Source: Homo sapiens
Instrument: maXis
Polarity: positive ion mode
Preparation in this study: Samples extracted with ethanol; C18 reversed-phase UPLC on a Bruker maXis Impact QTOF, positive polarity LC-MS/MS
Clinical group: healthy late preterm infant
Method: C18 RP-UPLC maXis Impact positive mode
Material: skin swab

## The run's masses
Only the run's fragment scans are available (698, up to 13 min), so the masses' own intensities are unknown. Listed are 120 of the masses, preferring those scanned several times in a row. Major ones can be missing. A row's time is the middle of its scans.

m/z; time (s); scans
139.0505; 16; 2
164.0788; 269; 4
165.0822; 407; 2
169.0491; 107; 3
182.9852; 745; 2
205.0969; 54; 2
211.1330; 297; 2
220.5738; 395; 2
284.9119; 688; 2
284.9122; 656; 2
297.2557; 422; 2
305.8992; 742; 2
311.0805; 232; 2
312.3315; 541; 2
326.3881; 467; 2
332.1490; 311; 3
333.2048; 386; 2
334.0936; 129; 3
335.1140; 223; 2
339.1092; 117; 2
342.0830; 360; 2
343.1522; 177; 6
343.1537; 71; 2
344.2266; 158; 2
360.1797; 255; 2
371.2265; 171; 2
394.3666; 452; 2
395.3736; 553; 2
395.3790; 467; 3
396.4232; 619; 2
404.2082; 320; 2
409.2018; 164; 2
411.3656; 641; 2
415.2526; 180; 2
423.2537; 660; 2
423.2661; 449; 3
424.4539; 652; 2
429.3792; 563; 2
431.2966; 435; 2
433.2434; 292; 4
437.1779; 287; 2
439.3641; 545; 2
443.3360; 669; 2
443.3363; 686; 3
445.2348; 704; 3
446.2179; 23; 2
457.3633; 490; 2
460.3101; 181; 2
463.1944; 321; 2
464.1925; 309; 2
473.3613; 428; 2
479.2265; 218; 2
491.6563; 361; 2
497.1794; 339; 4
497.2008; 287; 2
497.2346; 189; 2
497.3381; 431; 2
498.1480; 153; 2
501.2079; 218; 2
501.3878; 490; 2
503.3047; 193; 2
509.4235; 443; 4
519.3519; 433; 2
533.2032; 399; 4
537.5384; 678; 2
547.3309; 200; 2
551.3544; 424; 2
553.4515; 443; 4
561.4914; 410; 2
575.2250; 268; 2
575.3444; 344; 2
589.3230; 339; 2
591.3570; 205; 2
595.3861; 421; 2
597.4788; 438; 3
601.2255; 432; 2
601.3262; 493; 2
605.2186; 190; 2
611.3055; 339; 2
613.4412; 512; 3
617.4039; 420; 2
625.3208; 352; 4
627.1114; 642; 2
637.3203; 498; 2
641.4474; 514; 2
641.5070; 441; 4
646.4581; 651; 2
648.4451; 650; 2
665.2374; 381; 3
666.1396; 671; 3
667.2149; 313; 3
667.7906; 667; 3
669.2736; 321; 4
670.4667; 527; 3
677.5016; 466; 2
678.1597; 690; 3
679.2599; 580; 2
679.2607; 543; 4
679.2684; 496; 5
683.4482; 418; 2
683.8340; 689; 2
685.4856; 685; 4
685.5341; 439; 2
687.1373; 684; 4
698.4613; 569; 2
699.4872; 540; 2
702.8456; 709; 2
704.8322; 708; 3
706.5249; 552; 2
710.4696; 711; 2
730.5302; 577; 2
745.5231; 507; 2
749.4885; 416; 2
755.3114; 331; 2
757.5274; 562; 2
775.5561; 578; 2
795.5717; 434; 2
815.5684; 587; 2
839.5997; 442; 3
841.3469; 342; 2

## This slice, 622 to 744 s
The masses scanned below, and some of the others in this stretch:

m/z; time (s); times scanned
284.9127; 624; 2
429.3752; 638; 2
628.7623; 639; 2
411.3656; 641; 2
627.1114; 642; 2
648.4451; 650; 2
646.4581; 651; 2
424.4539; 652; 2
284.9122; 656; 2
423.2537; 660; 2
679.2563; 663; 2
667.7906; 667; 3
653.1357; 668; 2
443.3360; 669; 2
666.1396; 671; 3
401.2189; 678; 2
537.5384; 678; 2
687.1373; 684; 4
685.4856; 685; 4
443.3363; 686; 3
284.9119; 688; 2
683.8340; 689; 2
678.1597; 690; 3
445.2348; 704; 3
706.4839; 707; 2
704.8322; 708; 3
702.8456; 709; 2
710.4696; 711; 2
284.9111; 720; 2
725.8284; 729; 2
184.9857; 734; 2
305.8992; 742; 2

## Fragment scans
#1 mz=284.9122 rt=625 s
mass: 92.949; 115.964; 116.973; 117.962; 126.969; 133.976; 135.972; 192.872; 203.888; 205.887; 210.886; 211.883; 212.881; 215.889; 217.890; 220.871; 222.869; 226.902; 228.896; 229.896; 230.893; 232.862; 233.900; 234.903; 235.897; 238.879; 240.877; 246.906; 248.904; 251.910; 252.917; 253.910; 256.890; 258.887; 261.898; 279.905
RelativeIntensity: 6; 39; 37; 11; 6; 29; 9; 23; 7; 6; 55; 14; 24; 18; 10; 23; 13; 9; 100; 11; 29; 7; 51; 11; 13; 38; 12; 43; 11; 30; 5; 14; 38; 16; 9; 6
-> Reads as inorganic or metal-containing ion. Confidence 0.80.

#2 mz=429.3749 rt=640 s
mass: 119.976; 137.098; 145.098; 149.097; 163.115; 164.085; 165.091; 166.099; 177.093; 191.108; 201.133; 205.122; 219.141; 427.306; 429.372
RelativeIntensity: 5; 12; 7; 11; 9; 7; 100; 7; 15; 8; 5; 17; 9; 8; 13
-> C29H49O2+; most likely C29H48O2 as [M+H]+. No structure assigned. Confidence 0.72. Class: Prenol lipids.
Peak assignments: 429.372: C29H49O2+ (precursor); 219.141: C14H19O2+; 205.122: C13H17O2+; 191.108: C12H15O2+; 177.093: C11H13O2+; 165.091: C10H13O2+; 149.097: C10H13O+; 137.098: C9H13O+

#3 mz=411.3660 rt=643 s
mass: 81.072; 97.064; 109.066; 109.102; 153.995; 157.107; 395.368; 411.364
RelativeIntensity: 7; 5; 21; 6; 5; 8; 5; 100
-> C29H47O+; most likely C29H46O as [M+H]+. No structure assigned. Confidence 0.71. Class: Steroids and steroid derivatives. A better scan would help confirm this.
Candidates for C29H46O [M+H]+, with the chance of each: 4,4-Dimethylcholesta-8,14,24-trienol, CC(C)=CCCC(C)C1CC=C2C3=C(CCC21C)C1(C)CCC(O)C(C)(C)C1CC3 (28%); CCC(C=CC(C)C1CCC2C3CC(=O)C45CC4CCC5(C)C3CCC12C)C(C)C (6%); CCC(C=CC(C)C1CCC2C3CC(=O)C4=CCCCC4(C)C3CCC12C)C(C)C (5%); not listed (61%)
Peak assignments: 411.364: C29H47O+ (precursor); 109.102: C8H13+; 109.066: C7H9O+; 97.064: C6H9O+

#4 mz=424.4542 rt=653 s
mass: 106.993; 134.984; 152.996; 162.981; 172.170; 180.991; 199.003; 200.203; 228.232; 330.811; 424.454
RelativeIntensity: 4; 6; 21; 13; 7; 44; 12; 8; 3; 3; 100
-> Ion formula probably C28H58NO+. A better scan would help confirm this.

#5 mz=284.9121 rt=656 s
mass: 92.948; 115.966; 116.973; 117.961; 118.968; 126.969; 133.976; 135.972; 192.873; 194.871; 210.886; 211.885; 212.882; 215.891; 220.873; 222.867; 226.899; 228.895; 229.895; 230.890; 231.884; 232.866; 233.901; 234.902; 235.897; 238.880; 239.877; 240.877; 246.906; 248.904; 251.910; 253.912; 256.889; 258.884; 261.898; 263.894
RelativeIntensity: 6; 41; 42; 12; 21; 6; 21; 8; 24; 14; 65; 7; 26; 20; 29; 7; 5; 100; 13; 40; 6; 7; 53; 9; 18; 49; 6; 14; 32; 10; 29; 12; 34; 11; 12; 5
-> Reads as inorganic or metal-containing ion. Confidence 0.80.

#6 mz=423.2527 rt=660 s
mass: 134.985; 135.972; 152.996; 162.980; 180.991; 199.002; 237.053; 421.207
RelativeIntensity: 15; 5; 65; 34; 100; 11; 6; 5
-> Tentatively dibutyl 2-dibutoxyphosphorylbutanedioate, CCCCOC(=O)CC(C(=O)OCCCC)P(=O)(OCCCC)OCCCC (C20H39O7P, [M+H]+). A better scan would help confirm this. Confidence 0.58.
Candidates for C20H39O7P [M+H]+, with the chance of each: dibutyl 2-dibutoxyphosphorylbutanedioate, CCCCOC(=O)CC(C(=O)OCCCC)P(=O)(OCCCC)OCCCC (58%); not listed (42%)
Peak assignments: 237.053: C8H14O6P+; 180.991: C4H6O6P+; 162.980: C4H4O5P+; 152.996: C3H6O5P+; 134.985: C3H4O4P+

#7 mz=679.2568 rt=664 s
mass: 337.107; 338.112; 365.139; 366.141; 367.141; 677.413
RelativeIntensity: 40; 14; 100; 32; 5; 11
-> Ranked ion formulas (unconfirmed): C33H43O15+ 0.16.

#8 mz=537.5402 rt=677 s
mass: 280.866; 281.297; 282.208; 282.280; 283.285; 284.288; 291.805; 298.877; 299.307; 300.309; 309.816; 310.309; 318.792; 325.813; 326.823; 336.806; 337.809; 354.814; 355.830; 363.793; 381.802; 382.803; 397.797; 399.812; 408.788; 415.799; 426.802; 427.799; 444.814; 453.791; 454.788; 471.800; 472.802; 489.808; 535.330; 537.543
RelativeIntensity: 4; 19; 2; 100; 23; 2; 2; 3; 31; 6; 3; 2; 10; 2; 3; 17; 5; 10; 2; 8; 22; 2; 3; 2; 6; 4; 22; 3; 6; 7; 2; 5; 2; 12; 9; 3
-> Tentatively N-[2-(hexadecanoylamino)ethyl]hexadecanamide, CCCCCCCCCCCCCCCC(=O)NCCNC(=O)CCCCCCCCCCCCCCC or a related isomer (C34H68N2O2, [M+H]+). Confidence 0.66. Class: Fatty Acyls.
Peak assignments: 299.307: C18H39N2O+; 282.280: C18H36NO+; 281.297: C18H37N2+

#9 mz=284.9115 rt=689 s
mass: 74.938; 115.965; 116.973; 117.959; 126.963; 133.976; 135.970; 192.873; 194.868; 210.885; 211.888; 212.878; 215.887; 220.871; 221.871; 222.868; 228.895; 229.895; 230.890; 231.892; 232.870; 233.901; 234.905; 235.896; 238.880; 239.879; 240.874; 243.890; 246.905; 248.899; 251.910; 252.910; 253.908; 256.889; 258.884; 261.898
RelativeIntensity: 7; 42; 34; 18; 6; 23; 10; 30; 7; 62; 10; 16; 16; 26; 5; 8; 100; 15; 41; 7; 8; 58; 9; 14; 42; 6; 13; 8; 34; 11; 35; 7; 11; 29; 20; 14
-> Reads as inorganic or metal-containing ion. Confidence 0.80.

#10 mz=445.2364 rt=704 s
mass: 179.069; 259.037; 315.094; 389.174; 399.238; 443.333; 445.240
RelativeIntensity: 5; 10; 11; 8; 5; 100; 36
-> Ion formula probably C20H39NaO7P+. Much of the strong signal is not assigned to this ion.

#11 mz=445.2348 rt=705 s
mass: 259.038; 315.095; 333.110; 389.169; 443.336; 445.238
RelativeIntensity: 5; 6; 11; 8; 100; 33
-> Ion formula probably C20H39NaO7P+. Much of the strong signal is not assigned to this ion.

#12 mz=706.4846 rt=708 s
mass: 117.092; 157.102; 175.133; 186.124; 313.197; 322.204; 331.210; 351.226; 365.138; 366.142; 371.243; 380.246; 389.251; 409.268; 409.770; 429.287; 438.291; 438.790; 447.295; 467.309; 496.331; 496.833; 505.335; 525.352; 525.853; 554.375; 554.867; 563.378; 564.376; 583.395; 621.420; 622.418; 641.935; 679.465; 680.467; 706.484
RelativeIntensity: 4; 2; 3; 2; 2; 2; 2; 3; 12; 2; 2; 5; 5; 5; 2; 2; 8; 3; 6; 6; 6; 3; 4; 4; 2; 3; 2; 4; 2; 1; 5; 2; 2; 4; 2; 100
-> Ranked ion formulas (unconfirmed): C40H69NO7P+ 0.20.

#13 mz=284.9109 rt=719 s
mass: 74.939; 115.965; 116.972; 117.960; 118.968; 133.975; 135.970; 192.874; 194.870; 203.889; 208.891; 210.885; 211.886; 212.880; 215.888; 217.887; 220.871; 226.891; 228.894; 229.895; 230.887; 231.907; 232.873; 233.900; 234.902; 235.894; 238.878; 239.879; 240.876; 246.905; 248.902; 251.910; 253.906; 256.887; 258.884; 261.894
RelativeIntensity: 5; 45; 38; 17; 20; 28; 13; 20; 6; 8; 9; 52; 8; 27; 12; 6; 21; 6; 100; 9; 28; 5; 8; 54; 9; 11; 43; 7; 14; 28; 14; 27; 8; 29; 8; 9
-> Reads as inorganic or metal-containing ion. Confidence 0.80.

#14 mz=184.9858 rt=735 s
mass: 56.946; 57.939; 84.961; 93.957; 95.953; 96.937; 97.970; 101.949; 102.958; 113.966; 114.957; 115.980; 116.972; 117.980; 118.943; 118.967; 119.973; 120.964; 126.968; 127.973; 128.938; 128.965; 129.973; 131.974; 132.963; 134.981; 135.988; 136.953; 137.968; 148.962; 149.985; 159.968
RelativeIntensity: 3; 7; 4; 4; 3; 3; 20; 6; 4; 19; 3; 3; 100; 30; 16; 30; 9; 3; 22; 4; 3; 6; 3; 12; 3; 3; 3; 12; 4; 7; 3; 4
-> Reads as inorganic or metal-containing ion. Confidence 0.80.

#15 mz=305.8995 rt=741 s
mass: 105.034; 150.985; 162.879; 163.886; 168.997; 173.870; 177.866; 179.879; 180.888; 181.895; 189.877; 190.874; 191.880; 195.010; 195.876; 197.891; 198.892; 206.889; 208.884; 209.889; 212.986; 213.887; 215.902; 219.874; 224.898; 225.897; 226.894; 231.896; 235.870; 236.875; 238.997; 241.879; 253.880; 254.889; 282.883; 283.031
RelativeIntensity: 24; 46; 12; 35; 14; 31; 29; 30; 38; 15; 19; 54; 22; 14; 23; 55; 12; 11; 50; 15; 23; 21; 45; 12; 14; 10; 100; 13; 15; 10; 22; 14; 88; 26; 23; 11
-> Reads as inorganic or metal-containing ion. Confidence 0.80.

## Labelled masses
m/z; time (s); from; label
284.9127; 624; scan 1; probably an inorganic or metal-containing ion
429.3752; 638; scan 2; probably C29H48O2 [M+H]+
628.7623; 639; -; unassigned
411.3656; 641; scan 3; probably C29H46O [M+H]+
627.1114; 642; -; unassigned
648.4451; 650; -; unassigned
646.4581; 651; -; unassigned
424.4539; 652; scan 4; tentatively C28H58NO+
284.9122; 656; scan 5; probably an inorganic or metal-containing ion
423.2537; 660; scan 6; tentatively dibutyl 2-dibutoxyphosphorylbutanedioate, C20H39O7P [M+H]+, usually a lab contaminant
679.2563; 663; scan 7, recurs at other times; unassigned (perhaps background, or a peak's tail)
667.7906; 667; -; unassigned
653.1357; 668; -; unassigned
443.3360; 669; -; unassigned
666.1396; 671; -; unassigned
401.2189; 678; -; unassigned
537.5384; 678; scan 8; tentatively N-[2-(hexadecanoylamino)ethyl]hexadecanamide or an isomer, C34H68N2O2 [M+H]+, usually a lab contaminant
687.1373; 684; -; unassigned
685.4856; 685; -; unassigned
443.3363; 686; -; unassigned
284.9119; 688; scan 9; probably an inorganic or metal-containing ion
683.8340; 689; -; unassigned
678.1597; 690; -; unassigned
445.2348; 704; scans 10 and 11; tentatively C20H39NaO7P+ (the spectrum may be mixed)
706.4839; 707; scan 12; unassigned
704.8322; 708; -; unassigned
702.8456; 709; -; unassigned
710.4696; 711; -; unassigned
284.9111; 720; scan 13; probably an inorganic or metal-containing ion
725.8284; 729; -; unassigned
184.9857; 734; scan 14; probably an inorganic or metal-containing ion
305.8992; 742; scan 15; probably an inorganic or metal-containing ion